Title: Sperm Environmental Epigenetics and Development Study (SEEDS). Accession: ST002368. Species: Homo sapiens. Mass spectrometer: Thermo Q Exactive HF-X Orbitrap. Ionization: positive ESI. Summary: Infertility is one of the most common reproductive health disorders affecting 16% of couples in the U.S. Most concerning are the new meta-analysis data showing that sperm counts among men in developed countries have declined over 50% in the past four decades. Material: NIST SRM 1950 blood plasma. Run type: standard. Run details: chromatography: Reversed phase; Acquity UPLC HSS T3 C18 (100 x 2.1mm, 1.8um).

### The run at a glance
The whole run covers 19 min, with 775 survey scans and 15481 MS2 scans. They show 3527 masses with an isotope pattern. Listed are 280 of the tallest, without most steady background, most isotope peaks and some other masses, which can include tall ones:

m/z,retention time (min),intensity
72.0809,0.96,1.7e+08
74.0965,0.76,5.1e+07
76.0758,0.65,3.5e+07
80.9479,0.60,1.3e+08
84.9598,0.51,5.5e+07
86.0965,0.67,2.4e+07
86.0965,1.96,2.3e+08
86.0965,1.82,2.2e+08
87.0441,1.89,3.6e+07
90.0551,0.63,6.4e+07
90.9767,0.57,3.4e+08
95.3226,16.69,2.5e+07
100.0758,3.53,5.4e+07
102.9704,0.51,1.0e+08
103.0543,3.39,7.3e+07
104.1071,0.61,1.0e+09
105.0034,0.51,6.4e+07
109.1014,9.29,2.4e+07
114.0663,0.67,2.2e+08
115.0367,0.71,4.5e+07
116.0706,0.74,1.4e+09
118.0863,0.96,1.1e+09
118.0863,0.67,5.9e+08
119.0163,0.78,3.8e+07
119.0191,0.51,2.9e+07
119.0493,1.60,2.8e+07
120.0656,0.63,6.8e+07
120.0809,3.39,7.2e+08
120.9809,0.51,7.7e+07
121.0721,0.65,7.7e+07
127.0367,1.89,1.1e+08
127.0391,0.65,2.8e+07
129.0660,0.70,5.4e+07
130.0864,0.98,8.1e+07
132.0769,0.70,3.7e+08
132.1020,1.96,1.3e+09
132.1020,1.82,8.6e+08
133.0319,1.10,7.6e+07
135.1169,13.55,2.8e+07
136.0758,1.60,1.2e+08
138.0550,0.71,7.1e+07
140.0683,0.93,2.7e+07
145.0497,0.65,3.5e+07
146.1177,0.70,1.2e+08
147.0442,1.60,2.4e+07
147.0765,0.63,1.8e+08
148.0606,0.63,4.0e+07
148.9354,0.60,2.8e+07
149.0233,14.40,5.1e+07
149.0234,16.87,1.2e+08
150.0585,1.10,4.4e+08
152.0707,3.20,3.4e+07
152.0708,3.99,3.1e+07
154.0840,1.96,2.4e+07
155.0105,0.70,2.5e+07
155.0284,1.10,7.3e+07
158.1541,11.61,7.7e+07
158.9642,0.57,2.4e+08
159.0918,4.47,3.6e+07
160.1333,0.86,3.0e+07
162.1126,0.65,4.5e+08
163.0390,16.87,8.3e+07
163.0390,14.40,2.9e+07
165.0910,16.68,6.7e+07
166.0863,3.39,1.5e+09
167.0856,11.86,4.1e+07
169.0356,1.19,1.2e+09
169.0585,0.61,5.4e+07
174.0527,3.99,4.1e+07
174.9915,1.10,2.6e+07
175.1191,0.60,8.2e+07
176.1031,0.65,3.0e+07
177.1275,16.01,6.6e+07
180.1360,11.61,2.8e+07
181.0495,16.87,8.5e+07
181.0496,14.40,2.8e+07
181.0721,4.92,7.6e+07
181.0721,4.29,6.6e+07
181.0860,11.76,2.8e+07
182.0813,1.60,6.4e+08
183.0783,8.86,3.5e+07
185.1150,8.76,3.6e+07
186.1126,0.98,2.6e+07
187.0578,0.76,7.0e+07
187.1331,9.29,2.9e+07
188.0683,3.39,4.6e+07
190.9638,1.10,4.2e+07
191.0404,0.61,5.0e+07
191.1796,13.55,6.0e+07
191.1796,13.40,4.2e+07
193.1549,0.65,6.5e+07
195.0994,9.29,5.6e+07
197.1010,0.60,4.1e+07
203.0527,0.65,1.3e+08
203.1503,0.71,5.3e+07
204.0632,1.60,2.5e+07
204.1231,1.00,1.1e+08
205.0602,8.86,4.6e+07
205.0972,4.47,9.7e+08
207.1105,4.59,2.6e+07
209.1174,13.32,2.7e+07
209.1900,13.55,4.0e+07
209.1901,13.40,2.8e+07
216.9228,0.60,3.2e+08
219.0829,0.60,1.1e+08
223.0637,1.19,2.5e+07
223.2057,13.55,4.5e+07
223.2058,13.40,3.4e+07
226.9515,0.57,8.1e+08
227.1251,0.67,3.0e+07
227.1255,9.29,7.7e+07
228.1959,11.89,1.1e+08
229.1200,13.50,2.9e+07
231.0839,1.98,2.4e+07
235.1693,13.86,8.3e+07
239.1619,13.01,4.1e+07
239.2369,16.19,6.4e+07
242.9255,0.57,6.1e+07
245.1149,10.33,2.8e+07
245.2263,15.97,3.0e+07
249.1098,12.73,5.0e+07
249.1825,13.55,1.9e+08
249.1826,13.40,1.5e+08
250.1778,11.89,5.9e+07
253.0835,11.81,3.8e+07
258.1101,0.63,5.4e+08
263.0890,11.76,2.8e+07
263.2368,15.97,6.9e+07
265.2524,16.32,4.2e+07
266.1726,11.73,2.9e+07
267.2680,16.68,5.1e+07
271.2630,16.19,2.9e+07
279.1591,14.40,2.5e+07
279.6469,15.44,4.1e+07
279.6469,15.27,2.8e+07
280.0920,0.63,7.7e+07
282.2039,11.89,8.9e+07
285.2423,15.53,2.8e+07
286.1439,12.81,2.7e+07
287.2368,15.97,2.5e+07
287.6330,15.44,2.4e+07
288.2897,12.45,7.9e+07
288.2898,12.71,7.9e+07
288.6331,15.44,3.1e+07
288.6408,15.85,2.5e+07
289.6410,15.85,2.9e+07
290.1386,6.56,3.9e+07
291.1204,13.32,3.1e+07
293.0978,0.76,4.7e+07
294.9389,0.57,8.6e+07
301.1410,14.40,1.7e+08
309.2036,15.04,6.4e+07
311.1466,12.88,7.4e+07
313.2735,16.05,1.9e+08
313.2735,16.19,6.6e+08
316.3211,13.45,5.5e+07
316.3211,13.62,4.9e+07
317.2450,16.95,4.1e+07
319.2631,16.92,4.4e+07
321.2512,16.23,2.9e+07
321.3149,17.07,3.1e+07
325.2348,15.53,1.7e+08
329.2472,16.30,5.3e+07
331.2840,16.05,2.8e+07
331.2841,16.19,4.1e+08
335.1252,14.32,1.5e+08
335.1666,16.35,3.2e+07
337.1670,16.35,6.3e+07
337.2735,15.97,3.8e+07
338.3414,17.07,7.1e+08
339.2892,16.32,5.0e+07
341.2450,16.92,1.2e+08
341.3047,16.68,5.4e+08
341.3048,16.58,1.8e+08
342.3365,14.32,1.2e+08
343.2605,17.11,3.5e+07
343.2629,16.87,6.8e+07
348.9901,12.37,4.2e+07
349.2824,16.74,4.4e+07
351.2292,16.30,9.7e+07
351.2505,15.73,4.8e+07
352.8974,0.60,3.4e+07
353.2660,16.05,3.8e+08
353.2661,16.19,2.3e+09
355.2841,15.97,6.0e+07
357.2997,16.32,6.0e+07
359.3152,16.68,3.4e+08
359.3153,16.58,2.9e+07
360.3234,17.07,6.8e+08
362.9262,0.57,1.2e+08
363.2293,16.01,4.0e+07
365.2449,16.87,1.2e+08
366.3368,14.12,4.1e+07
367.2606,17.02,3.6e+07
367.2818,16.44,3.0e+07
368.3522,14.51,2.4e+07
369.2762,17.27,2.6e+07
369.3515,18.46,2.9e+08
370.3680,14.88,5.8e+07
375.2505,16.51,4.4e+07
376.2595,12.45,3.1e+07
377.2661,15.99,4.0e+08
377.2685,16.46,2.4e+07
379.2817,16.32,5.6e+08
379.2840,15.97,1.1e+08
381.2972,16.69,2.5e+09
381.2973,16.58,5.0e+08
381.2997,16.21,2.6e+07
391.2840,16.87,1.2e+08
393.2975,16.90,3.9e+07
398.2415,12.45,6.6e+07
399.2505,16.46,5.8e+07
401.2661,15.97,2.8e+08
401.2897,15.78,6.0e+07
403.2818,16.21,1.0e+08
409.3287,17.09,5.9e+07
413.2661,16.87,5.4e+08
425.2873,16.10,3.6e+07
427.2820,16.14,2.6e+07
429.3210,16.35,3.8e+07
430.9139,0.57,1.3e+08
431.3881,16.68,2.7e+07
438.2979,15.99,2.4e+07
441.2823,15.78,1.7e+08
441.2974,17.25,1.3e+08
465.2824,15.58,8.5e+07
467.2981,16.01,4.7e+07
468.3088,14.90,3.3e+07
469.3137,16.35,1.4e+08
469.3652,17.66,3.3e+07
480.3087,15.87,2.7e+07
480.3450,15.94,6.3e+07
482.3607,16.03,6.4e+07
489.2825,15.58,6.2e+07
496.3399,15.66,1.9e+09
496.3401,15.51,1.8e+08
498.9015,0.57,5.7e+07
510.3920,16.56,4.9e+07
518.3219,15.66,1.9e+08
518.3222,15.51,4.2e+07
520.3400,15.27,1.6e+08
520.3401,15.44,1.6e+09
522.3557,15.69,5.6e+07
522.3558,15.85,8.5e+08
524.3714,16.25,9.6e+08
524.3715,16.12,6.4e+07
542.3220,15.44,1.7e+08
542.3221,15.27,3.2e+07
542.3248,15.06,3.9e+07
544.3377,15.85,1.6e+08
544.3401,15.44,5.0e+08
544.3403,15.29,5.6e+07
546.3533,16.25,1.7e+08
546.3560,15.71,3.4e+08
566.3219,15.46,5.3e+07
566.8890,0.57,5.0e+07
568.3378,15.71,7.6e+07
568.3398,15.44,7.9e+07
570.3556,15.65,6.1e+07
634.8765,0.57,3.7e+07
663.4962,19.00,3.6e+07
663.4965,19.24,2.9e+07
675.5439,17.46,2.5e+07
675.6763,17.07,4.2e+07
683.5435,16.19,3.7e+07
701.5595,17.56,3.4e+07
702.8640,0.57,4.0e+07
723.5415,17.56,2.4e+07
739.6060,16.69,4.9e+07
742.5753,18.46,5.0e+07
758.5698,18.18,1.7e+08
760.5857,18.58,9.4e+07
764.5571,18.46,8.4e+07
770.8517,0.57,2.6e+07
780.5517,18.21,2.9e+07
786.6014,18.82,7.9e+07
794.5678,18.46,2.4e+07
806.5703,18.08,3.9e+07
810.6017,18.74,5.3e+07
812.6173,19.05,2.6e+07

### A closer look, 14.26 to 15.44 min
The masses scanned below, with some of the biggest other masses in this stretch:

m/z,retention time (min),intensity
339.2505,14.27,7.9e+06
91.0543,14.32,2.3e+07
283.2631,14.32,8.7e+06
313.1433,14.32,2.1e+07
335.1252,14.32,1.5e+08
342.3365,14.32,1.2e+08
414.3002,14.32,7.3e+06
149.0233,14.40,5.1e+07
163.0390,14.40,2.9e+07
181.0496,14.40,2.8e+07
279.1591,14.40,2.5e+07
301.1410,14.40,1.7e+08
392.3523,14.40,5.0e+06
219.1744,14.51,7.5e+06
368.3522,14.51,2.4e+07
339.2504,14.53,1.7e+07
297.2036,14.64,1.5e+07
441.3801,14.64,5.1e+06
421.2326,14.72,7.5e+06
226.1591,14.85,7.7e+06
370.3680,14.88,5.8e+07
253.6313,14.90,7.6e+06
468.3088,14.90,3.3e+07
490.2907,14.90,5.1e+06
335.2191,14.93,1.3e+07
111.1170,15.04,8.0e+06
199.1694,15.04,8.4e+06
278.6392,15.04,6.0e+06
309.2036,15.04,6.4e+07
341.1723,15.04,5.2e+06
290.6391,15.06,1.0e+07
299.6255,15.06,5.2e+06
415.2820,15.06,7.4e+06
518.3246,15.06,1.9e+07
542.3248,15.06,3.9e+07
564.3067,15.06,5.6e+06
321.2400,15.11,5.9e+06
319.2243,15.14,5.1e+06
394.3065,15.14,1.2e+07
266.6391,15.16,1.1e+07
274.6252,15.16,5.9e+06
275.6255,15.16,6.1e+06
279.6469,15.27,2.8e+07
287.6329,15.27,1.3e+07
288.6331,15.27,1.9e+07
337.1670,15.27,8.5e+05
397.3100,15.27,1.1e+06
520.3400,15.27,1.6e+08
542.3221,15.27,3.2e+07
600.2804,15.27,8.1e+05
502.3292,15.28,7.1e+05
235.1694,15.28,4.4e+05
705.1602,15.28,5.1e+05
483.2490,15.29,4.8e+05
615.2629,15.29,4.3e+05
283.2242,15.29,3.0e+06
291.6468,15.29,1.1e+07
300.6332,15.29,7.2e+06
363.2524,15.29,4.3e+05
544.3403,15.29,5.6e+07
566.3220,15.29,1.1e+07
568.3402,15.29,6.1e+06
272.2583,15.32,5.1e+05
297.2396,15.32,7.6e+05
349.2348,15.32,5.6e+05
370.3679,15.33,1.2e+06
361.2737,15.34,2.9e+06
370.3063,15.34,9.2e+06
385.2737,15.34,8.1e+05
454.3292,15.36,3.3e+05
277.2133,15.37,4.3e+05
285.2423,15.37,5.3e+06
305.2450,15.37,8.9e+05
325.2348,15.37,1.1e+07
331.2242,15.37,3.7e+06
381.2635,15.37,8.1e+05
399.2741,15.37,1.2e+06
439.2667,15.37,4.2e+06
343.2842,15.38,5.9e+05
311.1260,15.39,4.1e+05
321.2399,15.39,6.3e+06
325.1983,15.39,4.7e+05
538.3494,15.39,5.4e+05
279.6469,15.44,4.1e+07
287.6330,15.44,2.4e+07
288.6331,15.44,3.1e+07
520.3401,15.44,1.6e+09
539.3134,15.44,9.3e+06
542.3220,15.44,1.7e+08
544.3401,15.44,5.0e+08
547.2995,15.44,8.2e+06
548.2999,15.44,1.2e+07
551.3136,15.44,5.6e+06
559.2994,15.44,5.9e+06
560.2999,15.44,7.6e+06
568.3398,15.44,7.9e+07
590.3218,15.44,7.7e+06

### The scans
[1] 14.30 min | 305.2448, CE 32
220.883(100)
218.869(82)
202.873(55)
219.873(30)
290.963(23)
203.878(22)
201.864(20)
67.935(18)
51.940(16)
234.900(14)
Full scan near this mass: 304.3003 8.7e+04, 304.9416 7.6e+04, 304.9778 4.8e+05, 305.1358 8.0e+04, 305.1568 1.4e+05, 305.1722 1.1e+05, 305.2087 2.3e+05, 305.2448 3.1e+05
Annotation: Ion formula C18H34NaO2+; adduct and structure open. Another ion of the same compound would help confirm this. Some main peaks are unassigned, so the spectrum may be mixed. The spectrum may be mixed.

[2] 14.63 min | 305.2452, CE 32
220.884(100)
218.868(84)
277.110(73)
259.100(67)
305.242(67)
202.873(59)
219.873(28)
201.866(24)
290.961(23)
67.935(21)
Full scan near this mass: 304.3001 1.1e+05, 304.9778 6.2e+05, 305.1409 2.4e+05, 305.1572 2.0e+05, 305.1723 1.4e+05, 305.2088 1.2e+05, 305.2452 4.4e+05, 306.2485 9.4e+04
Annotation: Ion formula C18H34NaO2+; adduct and structure open. Another ion of the same compound would help confirm this. Some main peaks are unassigned, so the spectrum may be mixed. The spectrum may be mixed.

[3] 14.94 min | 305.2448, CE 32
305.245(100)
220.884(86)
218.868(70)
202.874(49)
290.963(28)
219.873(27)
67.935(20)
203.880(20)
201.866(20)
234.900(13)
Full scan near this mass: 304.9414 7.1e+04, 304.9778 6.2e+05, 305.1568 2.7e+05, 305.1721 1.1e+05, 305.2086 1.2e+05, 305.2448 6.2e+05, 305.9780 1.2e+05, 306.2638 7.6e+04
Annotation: Ion formula C18H34NaO2+; adduct and structure open. Another ion of the same compound would help confirm this. Some main peaks are unassigned, so the spectrum may be mixed. The spectrum may be mixed.

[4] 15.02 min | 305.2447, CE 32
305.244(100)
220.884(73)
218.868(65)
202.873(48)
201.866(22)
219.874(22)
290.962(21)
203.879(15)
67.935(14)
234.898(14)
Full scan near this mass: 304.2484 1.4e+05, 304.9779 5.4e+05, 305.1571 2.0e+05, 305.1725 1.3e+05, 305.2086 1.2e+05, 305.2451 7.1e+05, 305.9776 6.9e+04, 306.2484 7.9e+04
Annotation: Tentative composition C18H34NaO2+. Another ion of the same compound would help confirm this. Some main peaks are unassigned, so the spectrum may be mixed. The spectrum may be mixed.

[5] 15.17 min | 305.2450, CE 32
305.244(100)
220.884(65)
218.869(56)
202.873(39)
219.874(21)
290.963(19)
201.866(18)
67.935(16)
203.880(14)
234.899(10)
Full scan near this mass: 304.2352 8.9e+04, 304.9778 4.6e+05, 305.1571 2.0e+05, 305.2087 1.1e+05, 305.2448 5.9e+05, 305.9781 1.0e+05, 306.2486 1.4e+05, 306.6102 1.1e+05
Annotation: Ion formula C18H34NaO2+; adduct and structure open. Another ion of the same compound would help confirm this. Some main peaks are unassigned, so the spectrum may be mixed. The spectrum may be mixed.

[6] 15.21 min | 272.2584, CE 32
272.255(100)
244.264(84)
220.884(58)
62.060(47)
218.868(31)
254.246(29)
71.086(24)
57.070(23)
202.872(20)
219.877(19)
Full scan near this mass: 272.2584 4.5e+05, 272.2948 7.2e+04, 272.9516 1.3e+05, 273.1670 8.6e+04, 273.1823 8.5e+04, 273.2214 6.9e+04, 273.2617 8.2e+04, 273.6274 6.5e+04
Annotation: Level 3: NAE 14:0 | C16H33NO2 | [M+H]+.
Peak formulas, by exact mass:
  m/z 57.070 C4H9+
  m/z 62.060 C2H8NO+
  m/z 71.086 C5H11+
  m/z 244.264 C15H34NO+ loss of CO

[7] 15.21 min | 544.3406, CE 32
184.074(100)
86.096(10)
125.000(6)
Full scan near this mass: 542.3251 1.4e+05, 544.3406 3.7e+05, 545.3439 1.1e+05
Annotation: lysophosphatidylcholine; LPC 20:4; C28H50NO7P; [M+H]+.
Peak formulas, by exact mass:
  m/z 86.096 C5H12N+
  m/z 125.000 C2H6O4P+
  m/z 184.074 C5H15NO4P+

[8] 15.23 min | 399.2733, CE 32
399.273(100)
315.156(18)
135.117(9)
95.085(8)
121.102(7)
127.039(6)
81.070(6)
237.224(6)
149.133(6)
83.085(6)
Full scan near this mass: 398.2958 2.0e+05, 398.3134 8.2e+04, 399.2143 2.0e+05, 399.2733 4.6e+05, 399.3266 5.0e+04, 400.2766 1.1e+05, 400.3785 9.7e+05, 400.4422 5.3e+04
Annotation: Ion formula C22H39O6+; adduct and structure open. A better scan would help confirm this. Confidence 0.97.
Peak formulas, by exact mass:
  m/z 81.070 C6H9+
  m/z 83.085 C6H11+
  m/z 95.085 C7H11+
  m/z 121.102 C9H13+
  m/z 127.039 C6H7O3+
  m/z 135.117 C10H15+
  m/z 149.133 C11H17+
  m/z 399.273 C22H39O6+ (precursor)

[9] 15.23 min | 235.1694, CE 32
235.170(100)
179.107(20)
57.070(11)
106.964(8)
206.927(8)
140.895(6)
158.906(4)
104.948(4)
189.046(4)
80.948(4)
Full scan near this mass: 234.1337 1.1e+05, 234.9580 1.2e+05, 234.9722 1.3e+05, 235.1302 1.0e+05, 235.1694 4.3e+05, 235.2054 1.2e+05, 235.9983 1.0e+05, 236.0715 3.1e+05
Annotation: Ion formula C15H23O2+; adduct and structure open. The spectrum may be mixed.

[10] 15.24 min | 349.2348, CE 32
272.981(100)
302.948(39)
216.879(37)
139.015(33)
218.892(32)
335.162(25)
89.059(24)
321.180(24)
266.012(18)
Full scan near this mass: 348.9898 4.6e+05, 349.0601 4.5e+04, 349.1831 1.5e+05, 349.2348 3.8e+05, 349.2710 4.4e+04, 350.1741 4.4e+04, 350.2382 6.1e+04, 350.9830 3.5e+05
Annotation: Tentative composition C19H34NaO4+. Another ion of the same compound would help confirm this. The spectrum may be mixed.

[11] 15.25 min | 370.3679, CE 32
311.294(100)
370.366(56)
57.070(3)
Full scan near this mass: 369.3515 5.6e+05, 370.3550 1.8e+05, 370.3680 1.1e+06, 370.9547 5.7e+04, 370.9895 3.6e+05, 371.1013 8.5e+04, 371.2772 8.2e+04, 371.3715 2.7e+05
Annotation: [M]+ of C23H48NO2; probably Choline stearate, CCCCCCCCCCCCCCCCCC(=O)OCC[N+](C)(C)C or a near isomer. Confidence 0.78. Likely class: Organonitrogen compounds.
Peak formulas, by exact mass:
  m/z 311.294 C20H39O2+ loss of C3H9N
  m/z 370.366 C23H48NO2+ (precursor)

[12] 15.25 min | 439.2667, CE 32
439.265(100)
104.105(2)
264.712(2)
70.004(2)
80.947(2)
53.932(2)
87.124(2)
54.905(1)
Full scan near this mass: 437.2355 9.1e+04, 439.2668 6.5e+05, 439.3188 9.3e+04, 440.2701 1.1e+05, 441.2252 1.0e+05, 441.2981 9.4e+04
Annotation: Tentative composition C22H40NaO7+. A better scan would help confirm this.

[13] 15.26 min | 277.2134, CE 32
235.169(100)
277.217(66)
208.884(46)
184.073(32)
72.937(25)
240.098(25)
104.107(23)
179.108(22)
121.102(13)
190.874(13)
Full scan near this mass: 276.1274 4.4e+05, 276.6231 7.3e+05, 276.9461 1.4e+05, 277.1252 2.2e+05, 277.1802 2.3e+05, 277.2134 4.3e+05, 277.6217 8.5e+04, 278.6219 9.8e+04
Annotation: Low-mass fragments fit 104.107 C5H14NO+. The spectrum may be mixed.

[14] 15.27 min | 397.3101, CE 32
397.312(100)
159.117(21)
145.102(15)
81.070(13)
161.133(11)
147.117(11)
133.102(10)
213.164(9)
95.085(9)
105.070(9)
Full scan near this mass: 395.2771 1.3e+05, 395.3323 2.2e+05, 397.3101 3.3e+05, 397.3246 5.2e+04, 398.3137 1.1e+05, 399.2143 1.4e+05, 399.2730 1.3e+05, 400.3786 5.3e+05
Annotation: Ion formula C27H41O2+; adduct and structure open. Confidence 1.00. Likely class: Steroids and steroid derivatives.
Peak formulas, by exact mass:
  m/z 81.070 C6H9+
  m/z 95.085 C7H11+
  m/z 105.070 C8H9+
  m/z 133.102 C10H13+
  m/z 145.102 C11H13+
  m/z 147.117 C11H15+
  m/z 159.117 C12H15+
  m/z 161.133 C12H17+
  m/z 213.164 C16H21+
  m/z 397.312 C27H41O2+ (precursor)

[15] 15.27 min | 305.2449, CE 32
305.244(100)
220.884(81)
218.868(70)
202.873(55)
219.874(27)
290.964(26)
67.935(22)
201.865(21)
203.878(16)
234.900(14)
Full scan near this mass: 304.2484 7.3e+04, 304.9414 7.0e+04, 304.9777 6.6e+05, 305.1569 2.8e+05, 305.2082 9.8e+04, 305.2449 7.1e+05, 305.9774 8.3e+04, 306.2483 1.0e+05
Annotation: Ion formula C18H34NaO2+; adduct and structure open. Another ion of the same compound would help confirm this. Some main peaks are unassigned, so the spectrum may be mixed. The spectrum may be mixed.

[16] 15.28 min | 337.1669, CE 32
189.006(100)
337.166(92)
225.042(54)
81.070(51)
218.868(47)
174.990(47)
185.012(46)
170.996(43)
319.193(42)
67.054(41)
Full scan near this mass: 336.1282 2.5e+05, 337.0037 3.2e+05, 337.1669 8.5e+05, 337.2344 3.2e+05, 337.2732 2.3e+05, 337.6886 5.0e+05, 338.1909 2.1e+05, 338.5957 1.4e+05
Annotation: Low-mass fragments fit 81.070 C6H9+, 67.054 C5H7+. The spectrum may be mixed.

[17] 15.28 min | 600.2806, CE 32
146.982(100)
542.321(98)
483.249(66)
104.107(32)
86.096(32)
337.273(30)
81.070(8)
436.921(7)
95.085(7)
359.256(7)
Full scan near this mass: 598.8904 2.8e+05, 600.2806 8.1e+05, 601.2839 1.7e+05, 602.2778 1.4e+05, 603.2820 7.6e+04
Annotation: Low-mass fragments fit 104.107 C5H14NO+, 95.085 C7H11+, 86.096 C5H12N+, 81.070 C6H9+.

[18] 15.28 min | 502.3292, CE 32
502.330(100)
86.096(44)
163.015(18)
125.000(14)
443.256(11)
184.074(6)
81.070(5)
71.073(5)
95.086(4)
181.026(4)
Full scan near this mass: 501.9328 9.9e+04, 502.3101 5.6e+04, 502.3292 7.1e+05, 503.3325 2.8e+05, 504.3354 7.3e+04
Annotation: Likely formula C26H48NO6P ([M+H]+, ion C26H49NO6P+). Confidence 0.73. Likely class: Glycerophospholipids.
Peak formulas, by exact mass:
  m/z 81.070 C6H9+
  m/z 86.096 C5H12N+
  m/z 95.086 C7H11+
  m/z 125.000 C2H6O4P+
  m/z 163.015 C5H8O4P+
  m/z 181.026 C5H10O5P+
  m/z 184.074 C5H15NO4P+
  m/z 443.256 C23H40O6P+ loss of C3H9N
  m/z 502.330 C26H49NO6P+ (precursor)

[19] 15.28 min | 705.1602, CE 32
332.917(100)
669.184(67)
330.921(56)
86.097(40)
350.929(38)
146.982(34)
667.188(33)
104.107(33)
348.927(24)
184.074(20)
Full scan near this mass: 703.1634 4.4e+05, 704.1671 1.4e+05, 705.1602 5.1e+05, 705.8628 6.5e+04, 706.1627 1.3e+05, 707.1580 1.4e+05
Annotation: Neutral losses: HCl to 669.184. Low-mass fragments fit 104.107 C5H14NO+, 86.097 C5H12N+.

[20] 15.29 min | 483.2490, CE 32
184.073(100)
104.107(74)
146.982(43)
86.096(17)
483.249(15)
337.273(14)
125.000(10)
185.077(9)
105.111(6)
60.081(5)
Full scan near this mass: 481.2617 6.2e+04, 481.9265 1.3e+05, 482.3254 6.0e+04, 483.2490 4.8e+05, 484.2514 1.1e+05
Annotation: Low-mass fragments fit 104.107 C5H14NO+, 86.096 C5H12N+.

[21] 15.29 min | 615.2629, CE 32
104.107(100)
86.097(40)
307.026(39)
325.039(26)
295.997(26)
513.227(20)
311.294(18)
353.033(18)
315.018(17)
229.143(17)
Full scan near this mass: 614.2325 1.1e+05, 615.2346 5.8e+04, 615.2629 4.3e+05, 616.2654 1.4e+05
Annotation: Low-mass fragments fit 104.107 C5H14NO+, 86.097 C5H12N+.

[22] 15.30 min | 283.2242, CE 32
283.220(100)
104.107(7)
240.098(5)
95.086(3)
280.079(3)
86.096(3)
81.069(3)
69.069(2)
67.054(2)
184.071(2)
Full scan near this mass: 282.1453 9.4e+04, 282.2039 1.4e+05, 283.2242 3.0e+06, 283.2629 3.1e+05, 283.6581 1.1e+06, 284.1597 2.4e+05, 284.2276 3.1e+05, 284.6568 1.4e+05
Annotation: Low-mass fragments fit 104.107 C5H14NO+, 69.069 C5H9+, 67.054 C5H7+.

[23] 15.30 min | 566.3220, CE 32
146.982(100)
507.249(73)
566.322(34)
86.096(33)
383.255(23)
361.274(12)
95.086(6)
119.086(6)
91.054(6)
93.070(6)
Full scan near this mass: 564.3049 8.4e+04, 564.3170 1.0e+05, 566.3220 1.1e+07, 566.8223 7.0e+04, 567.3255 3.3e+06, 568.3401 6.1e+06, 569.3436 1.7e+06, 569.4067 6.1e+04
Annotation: Comes out with scan 7, and together they fit one molecule, C28H50NO7P, as [M+H]+ there and [M+Na]+ here. That would make the ion C28H50NNaO7P+.
Peak formulas, by exact mass:
  m/z 86.096 C5H12N+
  m/z 91.054 C7H7+
  m/z 93.070 C7H9+
  m/z 95.086 C7H11+
  m/z 119.086 C9H11+
  m/z 146.982 C2H5NaO4P+
  m/z 361.274 C23H37O3+
  m/z 507.249 C25H41NaO7P+ loss of C3H9N
  m/z 566.322 C28H50NNaO7P+ (precursor)

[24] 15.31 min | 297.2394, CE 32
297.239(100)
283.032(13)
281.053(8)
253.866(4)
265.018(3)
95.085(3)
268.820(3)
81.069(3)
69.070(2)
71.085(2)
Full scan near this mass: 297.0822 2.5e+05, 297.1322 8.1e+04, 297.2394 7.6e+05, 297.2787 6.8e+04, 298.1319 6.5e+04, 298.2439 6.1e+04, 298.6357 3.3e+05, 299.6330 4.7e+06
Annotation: Low-mass fragments fit 95.085 C7H11+, 81.069 C6H9+, 71.085 C5H11+, 69.070 C5H9+.

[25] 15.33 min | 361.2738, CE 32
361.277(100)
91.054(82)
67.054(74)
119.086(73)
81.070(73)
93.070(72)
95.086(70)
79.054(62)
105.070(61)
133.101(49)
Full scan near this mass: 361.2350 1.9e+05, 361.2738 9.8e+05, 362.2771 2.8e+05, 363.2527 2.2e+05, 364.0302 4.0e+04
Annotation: *OCC1CO1 with * = one 20:4 acyl chain, C23H36O3, [M+H]+ (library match).
Peak formulas, by exact mass:
  m/z 79.054 C6H7+
  m/z 81.070 C6H9+
  m/z 91.054 C7H7+
  m/z 93.070 C7H9+
  m/z 95.086 C7H11+
  m/z 105.070 C8H9+
  m/z 119.086 C9H11+
  m/z 133.101 C10H13+
  m/z 361.277 C23H37O3+ (precursor)

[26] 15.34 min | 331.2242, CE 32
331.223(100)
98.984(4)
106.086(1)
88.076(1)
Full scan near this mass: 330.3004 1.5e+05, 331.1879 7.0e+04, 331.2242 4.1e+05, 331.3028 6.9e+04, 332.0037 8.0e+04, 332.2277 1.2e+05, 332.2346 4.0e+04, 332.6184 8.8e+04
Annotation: Tentative composition C19H32NaO3+. Another ion of the same compound would help confirm this. Confidence 0.62.

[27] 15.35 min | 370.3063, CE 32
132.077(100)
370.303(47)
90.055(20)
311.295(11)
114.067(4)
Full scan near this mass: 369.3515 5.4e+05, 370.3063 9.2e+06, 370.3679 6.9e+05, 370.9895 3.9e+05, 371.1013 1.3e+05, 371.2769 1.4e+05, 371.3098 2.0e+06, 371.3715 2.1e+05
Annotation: Likely formula C20H39N3O3 ([M+H]+, ion C20H40N3O3+). Confidence 0.98. Likely class: Carboxylic acids and derivatives.
Peak formulas, by exact mass:
  m/z 90.055 C3H8NO2+
  m/z 132.077 C4H10N3O2+
  m/z 370.303 C20H40N3O3+ (precursor)

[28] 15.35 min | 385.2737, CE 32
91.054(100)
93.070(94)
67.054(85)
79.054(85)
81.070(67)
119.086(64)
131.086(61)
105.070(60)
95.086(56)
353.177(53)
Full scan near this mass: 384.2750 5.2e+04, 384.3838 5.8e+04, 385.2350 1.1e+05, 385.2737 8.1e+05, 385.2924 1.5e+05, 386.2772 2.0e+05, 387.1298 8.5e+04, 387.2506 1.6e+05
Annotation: Ion formula C25H37O3+; adduct and structure open. Confidence 0.99.
Peak formulas, by exact mass:
  m/z 67.054 C5H7+
  m/z 79.054 C6H7+
  m/z 81.070 C6H9+
  m/z 91.054 C7H7+
  m/z 93.070 C7H9+
  m/z 95.086 C7H11+
  m/z 105.070 C8H9+
  m/z 119.086 C9H11+
  m/z 131.086 C10H11+

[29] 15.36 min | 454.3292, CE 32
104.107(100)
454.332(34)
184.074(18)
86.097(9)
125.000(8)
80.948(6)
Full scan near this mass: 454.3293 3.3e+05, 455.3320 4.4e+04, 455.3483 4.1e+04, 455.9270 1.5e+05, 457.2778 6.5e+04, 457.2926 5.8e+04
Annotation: Probably LPC O-14:0, C22H48NO6P, as [M+H]+. Confidence 0.80.
Peak formulas, by exact mass:
  m/z 86.097 C5H12N+
  m/z 104.107 C5H14NO+
  m/z 125.000 C2H6O4P+
  m/z 184.074 C5H15NO4P+
  m/z 454.332 C22H49NO6P+ (precursor)

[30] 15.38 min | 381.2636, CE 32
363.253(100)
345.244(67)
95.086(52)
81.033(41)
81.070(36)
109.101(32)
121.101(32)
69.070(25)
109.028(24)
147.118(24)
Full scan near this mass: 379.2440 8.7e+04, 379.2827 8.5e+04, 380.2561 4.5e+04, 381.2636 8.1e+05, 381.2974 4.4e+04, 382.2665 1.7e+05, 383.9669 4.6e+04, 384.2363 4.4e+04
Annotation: Ion formula C22H37O5+; adduct and structure open. Confidence 0.95.
Peak formulas, by exact mass:
  m/z 69.070 C5H9+
  m/z 81.033 C5H5O+
  m/z 81.070 C6H9+
  m/z 95.086 C7H11+
  m/z 109.028 C6H5O2+
  m/z 109.101 C8H13+
  m/z 121.101 C9H13+
  m/z 345.244 C22H33O3+ loss of 2 H2O
  m/z 363.253 C22H35O4+ loss of H2O

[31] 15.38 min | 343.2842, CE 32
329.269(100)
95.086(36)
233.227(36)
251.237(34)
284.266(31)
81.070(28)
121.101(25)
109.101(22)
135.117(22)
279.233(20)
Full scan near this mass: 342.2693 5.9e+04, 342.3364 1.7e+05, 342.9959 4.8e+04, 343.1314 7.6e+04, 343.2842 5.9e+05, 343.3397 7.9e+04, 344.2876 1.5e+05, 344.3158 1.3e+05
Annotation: Likely formula C20H38O4 ([M+H]+, ion C20H39O4+). Confidence 0.99.
Chance of each structure for C20H38O4 [M+H]+:
  19% Dimethyl octadecanedioate, COC(=O)CCCCCCCCCCCCCCCCC(=O)OC
  81% not listed
Peak formulas, by exact mass:
  m/z 81.070 C6H9+
  m/z 95.086 C7H11+
  m/z 109.101 C8H13+
  m/z 121.101 C9H13+
  m/z 135.117 C10H15+
  m/z 233.227 C17H29+
  m/z 251.237 C17H31O+ loss of C3H8O3
  m/z 329.269 C19H37O4+ loss of CH2

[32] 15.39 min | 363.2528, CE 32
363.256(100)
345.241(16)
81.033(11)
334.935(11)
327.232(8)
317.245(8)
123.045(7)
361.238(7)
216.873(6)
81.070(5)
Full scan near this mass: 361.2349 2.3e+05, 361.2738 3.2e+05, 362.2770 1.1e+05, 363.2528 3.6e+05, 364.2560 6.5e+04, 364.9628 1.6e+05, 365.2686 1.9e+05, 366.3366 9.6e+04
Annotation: Neutral losses: 2 H2O to 327.232. Low-mass fragments fit 123.045 C7H7O2+, 81.070 C6H9+, 81.033 C5H5O+.

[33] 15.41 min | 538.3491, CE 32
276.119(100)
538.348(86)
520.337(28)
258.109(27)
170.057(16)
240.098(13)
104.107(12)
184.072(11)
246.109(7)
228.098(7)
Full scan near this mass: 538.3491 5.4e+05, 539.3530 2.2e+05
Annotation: Tentative composition C28H48N3O7+. Confidence 0.77.
Peak formulas, by exact mass:
  m/z 104.107 C5H14NO+
  m/z 170.057 C6H8N3O3+
  m/z 228.098 C9H14N3O4+
  m/z 240.098 C10H14N3O4+
  m/z 246.109 C9H16N3O5+
  m/z 258.109 C10H16N3O5+
  m/z 276.119 C10H18N3O6+
  m/z 520.337 C28H46N3O6+ loss of H2O
  m/z 538.348 C28H48N3O7+ (precursor)

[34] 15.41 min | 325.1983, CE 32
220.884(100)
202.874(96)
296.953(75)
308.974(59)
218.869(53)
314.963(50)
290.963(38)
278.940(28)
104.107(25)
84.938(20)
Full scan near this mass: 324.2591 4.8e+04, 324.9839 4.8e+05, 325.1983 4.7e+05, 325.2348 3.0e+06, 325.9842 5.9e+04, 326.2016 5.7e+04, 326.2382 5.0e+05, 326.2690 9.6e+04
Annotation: Low-mass fragments fit 104.107 C5H14NO+. The spectrum may be mixed.

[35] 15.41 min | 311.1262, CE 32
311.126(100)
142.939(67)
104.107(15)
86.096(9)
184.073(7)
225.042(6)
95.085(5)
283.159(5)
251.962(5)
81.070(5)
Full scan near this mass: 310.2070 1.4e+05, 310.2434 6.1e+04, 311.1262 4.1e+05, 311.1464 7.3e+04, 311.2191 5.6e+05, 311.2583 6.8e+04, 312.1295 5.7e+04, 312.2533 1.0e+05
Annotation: Low-mass fragments fit 104.107 C5H14NO+, 95.085 C7H11+, 86.096 C5H12N+, 81.070 C6H9+. The spectrum may be mixed.

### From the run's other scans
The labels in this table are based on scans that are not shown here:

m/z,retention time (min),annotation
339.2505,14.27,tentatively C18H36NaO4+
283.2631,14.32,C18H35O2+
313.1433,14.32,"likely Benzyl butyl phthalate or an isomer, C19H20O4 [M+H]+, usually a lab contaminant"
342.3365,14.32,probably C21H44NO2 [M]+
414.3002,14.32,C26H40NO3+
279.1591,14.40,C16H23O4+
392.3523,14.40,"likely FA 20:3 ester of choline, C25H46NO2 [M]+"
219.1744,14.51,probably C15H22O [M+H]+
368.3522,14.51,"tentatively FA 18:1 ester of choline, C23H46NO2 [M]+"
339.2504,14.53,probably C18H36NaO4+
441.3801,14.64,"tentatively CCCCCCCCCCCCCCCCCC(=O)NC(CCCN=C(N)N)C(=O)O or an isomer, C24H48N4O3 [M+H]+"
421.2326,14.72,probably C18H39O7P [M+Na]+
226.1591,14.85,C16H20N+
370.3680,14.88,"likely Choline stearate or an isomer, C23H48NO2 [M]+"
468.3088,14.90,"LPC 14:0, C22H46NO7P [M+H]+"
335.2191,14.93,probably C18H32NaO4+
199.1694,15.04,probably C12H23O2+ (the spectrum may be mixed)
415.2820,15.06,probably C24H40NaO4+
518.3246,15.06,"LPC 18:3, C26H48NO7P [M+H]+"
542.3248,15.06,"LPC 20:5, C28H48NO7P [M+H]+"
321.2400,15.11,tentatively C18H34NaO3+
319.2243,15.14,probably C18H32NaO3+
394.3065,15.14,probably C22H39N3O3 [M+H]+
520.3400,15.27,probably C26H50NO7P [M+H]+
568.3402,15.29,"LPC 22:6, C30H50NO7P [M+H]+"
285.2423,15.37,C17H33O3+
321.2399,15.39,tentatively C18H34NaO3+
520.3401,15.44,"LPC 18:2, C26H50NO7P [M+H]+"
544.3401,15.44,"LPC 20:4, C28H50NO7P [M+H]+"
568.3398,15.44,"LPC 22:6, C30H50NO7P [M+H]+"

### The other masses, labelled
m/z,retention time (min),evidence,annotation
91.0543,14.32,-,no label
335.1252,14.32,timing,"probably [M+Na]+ of the molecule that gives 313.1433 (likely Benzyl butyl phthalate or an isomer), usually a lab contaminant"
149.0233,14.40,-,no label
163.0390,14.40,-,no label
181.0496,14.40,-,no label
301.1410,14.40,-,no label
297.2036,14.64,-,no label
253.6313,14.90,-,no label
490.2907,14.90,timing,probably [M+Na]+ of the molecule that gives 468.3088 (LPC 14:0)
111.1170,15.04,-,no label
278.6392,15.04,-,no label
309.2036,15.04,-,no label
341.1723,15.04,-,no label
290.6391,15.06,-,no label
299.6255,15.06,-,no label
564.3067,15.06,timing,probably [M+Na]+ of the molecule that gives 542.3248 (LPC 20:5)
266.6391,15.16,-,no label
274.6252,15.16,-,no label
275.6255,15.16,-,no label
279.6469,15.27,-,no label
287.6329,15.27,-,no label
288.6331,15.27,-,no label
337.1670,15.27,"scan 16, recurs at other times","no label (perhaps background, or a peak's tail)"
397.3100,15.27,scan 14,C27H41O2+
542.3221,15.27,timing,probably [M+Na]+ of the molecule that gives 520.3400 (C26H50NO7P)
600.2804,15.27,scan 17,no label
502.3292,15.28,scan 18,probably C26H48NO6P [M+H]+
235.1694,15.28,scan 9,probably C15H23O2+ (the spectrum may be mixed)
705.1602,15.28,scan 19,no label
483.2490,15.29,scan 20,no label
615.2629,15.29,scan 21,no label
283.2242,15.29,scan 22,no label
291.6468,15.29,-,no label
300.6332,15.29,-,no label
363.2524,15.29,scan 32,no label
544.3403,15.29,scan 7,"LPC 20:4, C28H50NO7P [M+H]+"
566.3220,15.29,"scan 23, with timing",probably [M+Na]+ of the molecule that gives 544.3403 (LPC 20:4)
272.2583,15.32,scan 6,"NAE 14:0, C16H33NO2 [M+H]+"
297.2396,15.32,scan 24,no label
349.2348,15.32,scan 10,tentatively C19H34NaO4+ (the spectrum may be mixed)
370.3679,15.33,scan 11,"likely Choline stearate or an isomer, C23H48NO2 [M]+"
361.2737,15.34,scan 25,"probably C23H36O3 [M+H]+, usually a lab contaminant"
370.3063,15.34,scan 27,probably C20H39N3O3 [M+H]+
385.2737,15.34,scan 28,C25H37O3+
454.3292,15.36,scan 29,"likely LPC O-14:0, C22H48NO6P [M+H]+"
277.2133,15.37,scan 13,no label
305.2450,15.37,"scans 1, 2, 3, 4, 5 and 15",probably C18H34NaO2+ (the spectrum may be mixed)
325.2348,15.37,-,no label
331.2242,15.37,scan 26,tentatively C19H32NaO3+
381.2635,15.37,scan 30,C22H37O5+
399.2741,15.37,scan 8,probably C22H39O6+
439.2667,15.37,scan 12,tentatively C22H40NaO7+
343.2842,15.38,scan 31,probably C20H38O4 [M+H]+
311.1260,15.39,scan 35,no label
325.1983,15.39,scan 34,no label
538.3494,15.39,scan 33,tentatively C28H48N3O7+
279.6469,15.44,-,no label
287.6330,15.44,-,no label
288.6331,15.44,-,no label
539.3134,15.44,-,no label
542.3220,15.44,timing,probably [M+Na]+ of the molecule that gives 520.3401 (LPC 18:2)
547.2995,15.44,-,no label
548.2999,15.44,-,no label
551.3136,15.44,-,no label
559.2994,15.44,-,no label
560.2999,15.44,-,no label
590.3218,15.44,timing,probably [M+Na]+ of the molecule that gives 568.3398 (LPC 22:6)

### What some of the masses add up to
- At 14.32 min, 2 masses probably come from one molecule, likely Benzyl butyl phthalate or an isomer (C19H20O4), usually a lab contaminant: 313.1433 [M+H]+ and 335.1252 [M+Na]+.
- At 14.90 min, 2 masses probably come from one molecule, LPC 14:0 (C22H46NO7P): 468.3088 [M+H]+ and 490.2907 [M+Na]+.
- At 15.06 min, 2 masses probably come from one molecule, LPC 20:5 (C28H48NO7P): 542.3248 [M+H]+ and 564.3067 [M+Na]+.
- At 15.27 min, 2 masses probably come from one molecule, C26H50NO7P: 520.3400 [M+H]+ and 542.3221 [M+Na]+.
- At 15.29 min, 2 masses probably come from one molecule, LPC 20:4 (C28H50NO7P): 544.3403 [M+H]+ and 566.3220 [M+Na]+.
- At 15.44 min, 2 masses probably come from one molecule, LPC 18:2 (C26H50NO7P): 520.3401 [M+H]+ and 542.3220 [M+Na]+.
- At 15.44 min, 2 masses probably come from one molecule, LPC 22:6 (C30H50NO7P): 568.3398 [M+H]+ and 590.3218 [M+Na]+.